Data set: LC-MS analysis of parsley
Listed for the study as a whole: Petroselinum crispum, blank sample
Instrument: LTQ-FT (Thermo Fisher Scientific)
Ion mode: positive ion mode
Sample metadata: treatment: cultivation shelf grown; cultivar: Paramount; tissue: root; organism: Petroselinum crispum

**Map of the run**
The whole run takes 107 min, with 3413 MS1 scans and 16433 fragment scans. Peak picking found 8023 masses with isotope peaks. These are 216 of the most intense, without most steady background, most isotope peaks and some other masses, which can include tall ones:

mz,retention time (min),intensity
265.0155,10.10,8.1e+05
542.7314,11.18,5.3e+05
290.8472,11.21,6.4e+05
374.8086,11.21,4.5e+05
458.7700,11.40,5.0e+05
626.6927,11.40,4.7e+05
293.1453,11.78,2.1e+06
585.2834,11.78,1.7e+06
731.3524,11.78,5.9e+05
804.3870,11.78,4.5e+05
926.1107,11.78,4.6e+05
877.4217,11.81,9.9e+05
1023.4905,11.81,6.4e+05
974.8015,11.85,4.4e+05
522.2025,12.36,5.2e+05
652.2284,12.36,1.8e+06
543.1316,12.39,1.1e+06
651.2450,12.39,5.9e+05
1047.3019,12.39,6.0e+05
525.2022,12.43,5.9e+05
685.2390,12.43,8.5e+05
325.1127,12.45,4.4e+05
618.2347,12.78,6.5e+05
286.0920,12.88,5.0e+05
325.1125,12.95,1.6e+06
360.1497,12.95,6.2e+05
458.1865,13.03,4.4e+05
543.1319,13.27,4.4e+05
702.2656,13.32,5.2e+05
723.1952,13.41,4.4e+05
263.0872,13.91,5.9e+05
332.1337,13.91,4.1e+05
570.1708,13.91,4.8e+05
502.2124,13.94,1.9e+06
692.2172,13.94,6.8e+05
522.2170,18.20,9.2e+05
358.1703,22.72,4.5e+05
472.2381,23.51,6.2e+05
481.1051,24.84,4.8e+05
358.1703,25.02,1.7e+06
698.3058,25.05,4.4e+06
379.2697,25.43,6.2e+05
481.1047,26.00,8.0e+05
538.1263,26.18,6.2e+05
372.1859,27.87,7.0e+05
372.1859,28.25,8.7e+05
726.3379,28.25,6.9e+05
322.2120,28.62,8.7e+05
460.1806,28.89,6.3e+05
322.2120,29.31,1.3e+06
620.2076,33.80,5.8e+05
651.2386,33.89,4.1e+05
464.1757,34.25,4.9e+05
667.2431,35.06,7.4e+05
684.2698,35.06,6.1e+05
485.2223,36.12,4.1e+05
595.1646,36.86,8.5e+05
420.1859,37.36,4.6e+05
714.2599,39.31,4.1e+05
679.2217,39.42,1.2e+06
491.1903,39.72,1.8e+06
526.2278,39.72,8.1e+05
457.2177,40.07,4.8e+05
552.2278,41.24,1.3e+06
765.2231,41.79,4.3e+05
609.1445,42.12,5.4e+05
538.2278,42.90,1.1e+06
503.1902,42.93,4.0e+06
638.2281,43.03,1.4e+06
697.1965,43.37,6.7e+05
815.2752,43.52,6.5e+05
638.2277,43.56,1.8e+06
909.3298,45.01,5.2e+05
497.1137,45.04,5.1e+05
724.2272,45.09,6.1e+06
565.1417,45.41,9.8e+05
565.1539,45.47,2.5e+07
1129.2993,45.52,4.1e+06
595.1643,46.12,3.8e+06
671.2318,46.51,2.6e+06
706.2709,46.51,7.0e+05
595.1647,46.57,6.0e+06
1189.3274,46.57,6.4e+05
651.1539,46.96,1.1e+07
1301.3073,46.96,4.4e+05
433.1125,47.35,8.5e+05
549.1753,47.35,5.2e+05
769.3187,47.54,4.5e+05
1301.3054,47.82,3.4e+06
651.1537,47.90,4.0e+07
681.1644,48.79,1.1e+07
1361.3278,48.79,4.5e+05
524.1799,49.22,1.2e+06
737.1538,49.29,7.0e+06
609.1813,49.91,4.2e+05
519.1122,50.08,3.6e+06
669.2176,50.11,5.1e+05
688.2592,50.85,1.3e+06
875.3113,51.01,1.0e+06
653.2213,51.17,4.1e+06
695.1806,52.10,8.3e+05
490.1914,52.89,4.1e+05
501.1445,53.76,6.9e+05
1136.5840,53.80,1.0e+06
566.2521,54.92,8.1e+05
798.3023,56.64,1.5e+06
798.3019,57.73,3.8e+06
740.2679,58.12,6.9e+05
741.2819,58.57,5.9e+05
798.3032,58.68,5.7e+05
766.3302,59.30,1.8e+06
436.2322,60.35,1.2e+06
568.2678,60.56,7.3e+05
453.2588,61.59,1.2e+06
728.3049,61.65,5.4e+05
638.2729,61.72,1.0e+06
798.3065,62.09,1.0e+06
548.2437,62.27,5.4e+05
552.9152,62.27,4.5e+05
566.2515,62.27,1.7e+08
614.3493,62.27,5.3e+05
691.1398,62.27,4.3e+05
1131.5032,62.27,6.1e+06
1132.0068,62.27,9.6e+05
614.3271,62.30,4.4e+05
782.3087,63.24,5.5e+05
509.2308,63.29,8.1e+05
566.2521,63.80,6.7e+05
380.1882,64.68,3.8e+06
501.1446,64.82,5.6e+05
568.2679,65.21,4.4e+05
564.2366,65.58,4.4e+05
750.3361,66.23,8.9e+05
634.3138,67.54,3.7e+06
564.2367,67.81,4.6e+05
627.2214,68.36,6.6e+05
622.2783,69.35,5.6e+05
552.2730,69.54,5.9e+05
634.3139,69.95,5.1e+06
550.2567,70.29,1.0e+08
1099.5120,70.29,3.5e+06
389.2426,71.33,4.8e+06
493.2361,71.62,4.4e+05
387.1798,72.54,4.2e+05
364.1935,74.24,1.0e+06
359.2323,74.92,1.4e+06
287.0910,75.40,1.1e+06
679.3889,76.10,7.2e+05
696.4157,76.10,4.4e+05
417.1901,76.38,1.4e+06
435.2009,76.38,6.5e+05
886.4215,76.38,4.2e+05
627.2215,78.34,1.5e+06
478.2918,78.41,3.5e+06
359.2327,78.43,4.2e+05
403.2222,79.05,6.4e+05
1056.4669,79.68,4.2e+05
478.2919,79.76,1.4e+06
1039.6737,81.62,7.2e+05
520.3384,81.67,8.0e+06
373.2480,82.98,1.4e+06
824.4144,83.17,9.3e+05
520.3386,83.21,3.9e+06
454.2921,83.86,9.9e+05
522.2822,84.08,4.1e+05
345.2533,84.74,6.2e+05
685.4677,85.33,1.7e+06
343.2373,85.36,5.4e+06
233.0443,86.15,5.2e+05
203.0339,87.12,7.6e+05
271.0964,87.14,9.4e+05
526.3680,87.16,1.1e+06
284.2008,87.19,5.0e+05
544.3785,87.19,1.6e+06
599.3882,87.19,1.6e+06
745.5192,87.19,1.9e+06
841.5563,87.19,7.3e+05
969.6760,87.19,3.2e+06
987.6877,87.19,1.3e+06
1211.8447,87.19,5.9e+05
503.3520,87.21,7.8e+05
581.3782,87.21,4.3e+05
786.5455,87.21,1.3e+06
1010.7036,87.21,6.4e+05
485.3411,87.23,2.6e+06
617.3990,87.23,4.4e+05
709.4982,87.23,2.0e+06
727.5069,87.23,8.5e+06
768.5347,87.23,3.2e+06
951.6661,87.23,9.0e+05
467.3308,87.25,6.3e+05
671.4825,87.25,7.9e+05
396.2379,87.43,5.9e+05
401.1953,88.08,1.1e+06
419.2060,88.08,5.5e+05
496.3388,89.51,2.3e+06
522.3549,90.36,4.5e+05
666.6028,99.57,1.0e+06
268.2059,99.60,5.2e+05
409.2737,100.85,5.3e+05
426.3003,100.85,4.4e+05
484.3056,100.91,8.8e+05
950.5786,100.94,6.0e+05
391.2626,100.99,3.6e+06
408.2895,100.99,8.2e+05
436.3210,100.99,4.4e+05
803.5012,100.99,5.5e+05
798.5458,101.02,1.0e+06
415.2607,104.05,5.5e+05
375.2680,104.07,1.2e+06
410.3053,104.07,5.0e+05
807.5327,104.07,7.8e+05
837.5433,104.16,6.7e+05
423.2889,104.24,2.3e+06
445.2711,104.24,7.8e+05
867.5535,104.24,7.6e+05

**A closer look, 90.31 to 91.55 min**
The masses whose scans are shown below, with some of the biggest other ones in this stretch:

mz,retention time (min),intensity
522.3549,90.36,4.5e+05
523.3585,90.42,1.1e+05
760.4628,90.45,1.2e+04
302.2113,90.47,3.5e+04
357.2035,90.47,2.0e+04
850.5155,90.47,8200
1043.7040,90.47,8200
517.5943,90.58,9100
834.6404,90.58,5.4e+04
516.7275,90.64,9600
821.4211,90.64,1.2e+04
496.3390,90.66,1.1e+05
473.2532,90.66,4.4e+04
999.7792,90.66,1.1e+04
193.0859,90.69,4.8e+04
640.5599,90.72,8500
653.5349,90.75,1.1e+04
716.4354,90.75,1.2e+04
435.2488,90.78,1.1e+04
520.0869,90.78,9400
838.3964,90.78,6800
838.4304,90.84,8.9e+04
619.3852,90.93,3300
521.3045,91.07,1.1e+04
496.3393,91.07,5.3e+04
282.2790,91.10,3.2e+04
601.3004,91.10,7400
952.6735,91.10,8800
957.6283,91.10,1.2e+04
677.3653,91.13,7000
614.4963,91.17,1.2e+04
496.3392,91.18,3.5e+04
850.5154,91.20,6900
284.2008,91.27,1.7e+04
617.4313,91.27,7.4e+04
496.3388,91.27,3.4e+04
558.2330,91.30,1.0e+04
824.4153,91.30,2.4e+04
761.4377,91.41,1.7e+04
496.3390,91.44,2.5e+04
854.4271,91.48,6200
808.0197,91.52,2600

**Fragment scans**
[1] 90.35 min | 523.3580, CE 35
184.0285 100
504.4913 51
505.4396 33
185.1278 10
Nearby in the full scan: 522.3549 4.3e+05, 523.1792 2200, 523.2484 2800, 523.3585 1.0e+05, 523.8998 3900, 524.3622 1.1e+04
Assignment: Ion formula probably C26H53NO7P+. What was isolated is the M+1 isotope of that ion. Estimated probability 0.72.

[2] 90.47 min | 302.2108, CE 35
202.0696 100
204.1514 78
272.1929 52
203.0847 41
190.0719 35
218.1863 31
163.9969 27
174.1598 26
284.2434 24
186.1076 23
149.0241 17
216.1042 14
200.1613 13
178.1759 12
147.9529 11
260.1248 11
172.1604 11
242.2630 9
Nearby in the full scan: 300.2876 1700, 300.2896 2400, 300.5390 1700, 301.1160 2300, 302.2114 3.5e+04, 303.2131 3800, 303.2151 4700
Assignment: Unknown.

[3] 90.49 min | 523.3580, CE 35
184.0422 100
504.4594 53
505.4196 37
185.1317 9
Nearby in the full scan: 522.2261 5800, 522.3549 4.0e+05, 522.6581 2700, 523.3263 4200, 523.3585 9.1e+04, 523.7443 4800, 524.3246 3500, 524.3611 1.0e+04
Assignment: Ion formula probably C26H53NO7P+. What was isolated is the M+1 isotope of that ion.

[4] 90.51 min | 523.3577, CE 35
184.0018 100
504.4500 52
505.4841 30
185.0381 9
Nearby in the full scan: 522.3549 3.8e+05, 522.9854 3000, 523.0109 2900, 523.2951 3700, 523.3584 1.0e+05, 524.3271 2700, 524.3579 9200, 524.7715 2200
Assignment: Ion formula probably C26H53NO7P+. What was isolated is the M+1 isotope of that ion.

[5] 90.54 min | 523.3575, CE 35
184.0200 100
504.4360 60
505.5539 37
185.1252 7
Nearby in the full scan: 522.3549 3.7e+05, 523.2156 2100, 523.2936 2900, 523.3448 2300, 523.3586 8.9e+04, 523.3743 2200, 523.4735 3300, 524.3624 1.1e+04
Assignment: Ion formula probably C26H53NO7P+. What was isolated is the M+1 isotope of that ion.

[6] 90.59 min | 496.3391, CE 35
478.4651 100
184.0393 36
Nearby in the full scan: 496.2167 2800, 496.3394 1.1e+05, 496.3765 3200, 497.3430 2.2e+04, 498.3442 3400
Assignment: Ion formula probably C24H51NO7P+. This scan alone may not settle the call. Some main peaks are unassigned, so the spectrum may be mixed.

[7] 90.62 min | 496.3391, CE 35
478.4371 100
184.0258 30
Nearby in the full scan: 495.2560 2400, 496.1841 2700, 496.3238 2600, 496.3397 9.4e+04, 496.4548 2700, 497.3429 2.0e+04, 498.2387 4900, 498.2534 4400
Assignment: Ion formula probably C24H51NO7P+. This scan alone may not settle the call. Some main peaks are unassigned, so the spectrum may be mixed.

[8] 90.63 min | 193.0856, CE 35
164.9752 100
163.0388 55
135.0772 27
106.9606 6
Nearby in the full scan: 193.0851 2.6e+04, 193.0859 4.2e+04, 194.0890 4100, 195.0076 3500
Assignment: Ion formula probably C11H13O3+. Some main peaks are unassigned, so the spectrum may be mixed.

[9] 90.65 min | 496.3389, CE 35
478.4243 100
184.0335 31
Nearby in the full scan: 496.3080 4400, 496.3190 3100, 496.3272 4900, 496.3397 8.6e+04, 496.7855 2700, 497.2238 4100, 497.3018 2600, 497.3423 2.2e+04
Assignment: Ion formula probably C24H51NO7P+. This scan alone may not settle the call. Some main peaks are unassigned, so the spectrum may be mixed.

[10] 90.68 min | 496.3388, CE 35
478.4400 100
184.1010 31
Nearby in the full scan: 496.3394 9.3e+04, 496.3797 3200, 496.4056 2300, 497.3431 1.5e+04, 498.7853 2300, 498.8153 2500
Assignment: Ion formula probably C24H51NO7P+. This scan alone may not settle the call. Some main peaks are unassigned, so the spectrum may be mixed.

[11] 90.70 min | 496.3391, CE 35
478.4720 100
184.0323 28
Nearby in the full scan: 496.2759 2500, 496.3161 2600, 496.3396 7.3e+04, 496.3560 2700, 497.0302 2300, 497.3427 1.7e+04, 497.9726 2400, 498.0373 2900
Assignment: Ion formula probably C24H51NO7P+. This scan alone may not settle the call. Some main peaks are unassigned, so the spectrum may be mixed.

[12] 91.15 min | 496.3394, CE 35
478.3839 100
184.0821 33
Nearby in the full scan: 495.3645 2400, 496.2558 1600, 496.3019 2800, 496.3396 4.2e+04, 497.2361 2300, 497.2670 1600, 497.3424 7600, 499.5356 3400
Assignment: Ion formula probably C24H51NO7P+. This scan alone may not settle the call. Some main peaks are unassigned, so the spectrum may be mixed.

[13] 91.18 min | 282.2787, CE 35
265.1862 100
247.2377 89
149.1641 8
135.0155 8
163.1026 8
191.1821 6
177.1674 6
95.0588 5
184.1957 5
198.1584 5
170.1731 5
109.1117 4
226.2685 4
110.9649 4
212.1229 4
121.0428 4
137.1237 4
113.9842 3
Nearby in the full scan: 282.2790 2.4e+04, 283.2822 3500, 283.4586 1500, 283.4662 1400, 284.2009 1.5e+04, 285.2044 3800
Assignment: Ion formula probably C18H36NO+. This scan alone may not settle the call. Some main peaks are unassigned, so the spectrum may be mixed.

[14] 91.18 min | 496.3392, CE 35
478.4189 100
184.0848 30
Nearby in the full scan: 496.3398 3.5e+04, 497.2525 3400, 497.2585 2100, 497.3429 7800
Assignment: Ion formula probably C24H51NO7P+. This scan alone may not settle the call. Some main peaks are unassigned, so the spectrum may be mixed.

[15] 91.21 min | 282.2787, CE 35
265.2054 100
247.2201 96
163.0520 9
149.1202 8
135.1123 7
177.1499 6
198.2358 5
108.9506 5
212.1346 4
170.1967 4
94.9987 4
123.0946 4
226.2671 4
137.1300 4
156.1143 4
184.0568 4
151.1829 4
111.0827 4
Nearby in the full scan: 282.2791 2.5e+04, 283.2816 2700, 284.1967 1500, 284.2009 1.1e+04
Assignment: Ion formula probably C18H36NO+. This scan alone may not settle the call. Some main peaks are unassigned, so the spectrum may be mixed.

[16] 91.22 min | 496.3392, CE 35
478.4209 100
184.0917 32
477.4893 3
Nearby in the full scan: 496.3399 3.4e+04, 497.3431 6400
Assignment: Ion formula probably C24H51NO7P+. This scan alone may not settle the call. Some main peaks are unassigned, so the spectrum may be mixed.

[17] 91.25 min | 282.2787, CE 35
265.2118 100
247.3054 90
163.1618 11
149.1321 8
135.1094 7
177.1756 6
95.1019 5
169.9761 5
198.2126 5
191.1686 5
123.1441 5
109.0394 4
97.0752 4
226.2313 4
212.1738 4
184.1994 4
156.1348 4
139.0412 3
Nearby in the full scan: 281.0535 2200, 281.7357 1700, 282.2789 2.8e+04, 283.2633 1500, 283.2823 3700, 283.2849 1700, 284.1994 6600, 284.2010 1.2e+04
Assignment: Ion formula probably C18H36NO+. This scan alone may not settle the call. Some main peaks are unassigned, so the spectrum may be mixed.

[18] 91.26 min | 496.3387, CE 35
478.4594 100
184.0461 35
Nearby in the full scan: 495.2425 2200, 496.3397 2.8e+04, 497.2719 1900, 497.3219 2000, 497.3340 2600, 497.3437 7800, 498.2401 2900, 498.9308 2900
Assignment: Ion formula probably C24H51NO7P+. Some main peaks are unassigned, so the spectrum may be mixed.

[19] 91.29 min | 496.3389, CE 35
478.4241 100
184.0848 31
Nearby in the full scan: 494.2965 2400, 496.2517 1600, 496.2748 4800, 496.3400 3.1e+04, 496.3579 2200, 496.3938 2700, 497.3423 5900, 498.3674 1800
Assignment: Ion formula probably C24H51NO7P+. This scan alone may not settle the call. Some main peaks are unassigned, so the spectrum may be mixed.

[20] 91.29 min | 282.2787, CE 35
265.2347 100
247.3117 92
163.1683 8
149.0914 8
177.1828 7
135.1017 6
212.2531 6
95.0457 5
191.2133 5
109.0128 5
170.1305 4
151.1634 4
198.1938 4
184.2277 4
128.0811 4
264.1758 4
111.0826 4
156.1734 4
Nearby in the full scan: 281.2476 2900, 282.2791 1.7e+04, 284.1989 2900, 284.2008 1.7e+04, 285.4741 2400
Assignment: Ion formula probably C18H36NO+. Some main peaks are unassigned, so the spectrum may be mixed.

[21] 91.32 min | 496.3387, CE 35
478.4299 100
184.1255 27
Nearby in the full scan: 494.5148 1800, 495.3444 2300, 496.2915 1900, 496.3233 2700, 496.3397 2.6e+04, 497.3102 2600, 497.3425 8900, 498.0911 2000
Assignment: Ion formula probably C24H51NO7P+. This scan alone may not settle the call. Some main peaks are unassigned, so the spectrum may be mixed.

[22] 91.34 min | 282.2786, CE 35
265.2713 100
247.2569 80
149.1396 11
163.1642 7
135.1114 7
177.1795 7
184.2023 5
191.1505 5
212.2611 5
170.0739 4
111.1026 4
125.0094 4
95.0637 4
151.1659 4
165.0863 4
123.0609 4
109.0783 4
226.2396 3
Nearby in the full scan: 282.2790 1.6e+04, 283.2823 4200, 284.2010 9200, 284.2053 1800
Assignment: Ion formula probably C18H36NO+. Some main peaks are unassigned, so the spectrum may be mixed.

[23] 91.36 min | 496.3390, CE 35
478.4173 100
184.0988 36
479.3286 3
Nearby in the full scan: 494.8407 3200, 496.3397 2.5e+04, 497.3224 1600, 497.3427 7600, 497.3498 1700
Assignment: Ion formula probably C24H51NO7P+. This scan alone may not settle the call. Some main peaks are unassigned, so the spectrum may be mixed.

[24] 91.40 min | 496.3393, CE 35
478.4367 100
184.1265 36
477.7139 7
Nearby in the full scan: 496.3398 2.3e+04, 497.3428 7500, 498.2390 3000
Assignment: Ion formula probably C24H51NO7P+. This scan alone may not settle the call. Some main peaks are unassigned, so the spectrum may be mixed.

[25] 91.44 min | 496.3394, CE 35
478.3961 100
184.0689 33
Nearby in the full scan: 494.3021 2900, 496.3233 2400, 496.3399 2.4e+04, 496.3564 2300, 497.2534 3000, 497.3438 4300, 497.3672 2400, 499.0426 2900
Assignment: Ion formula probably C24H51NO7P+. Some main peaks are unassigned, so the spectrum may be mixed.

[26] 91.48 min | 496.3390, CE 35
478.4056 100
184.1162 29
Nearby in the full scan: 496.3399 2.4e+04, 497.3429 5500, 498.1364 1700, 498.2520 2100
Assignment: Ion formula probably C24H51NO7P+. This scan alone may not settle the call. Some main peaks are unassigned, so the spectrum may be mixed.

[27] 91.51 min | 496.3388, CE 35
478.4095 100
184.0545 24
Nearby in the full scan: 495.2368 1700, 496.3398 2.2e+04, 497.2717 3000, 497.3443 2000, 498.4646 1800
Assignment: Ion formula probably C24H51NO7P+. This scan alone may not settle the call. Some main peaks are unassigned, so the spectrum may be mixed.

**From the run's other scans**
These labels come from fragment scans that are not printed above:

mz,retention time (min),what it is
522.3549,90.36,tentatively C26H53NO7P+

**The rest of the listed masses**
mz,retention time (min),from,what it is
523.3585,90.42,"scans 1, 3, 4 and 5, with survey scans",probably an isotope peak of 522.3549
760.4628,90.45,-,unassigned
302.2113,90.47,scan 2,unassigned
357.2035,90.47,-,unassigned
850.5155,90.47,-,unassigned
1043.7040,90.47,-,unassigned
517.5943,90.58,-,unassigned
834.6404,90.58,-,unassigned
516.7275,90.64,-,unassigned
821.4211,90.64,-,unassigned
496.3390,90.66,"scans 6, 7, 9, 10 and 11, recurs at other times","tentatively C24H51NO7P+ (the spectrum may be mixed) (perhaps background, or a peak's tail)"
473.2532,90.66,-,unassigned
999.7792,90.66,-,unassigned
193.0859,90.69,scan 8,tentatively C11H13O3+ (the spectrum may be mixed)
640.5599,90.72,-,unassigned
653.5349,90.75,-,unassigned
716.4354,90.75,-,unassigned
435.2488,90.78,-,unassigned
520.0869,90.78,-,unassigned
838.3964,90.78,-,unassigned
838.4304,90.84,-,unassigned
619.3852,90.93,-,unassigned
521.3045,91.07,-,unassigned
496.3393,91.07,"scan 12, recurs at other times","tentatively C24H51NO7P+ (the spectrum may be mixed) (perhaps background, or a peak's tail)"
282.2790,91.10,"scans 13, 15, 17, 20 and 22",tentatively C18H36NO+ (the spectrum may be mixed)
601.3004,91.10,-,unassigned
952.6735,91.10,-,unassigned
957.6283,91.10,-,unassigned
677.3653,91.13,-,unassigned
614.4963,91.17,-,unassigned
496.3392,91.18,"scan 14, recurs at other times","tentatively C24H51NO7P+ (the spectrum may be mixed) (perhaps background, or a peak's tail)"
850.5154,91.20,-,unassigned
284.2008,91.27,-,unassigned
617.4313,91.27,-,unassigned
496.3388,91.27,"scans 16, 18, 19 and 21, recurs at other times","tentatively C24H51NO7P+ (the spectrum may be mixed) (perhaps background, or a peak's tail)"
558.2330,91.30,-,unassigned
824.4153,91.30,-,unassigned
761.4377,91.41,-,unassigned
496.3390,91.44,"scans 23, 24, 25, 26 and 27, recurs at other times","tentatively C24H51NO7P+ (the spectrum may be mixed) (perhaps background, or a peak's tail)"
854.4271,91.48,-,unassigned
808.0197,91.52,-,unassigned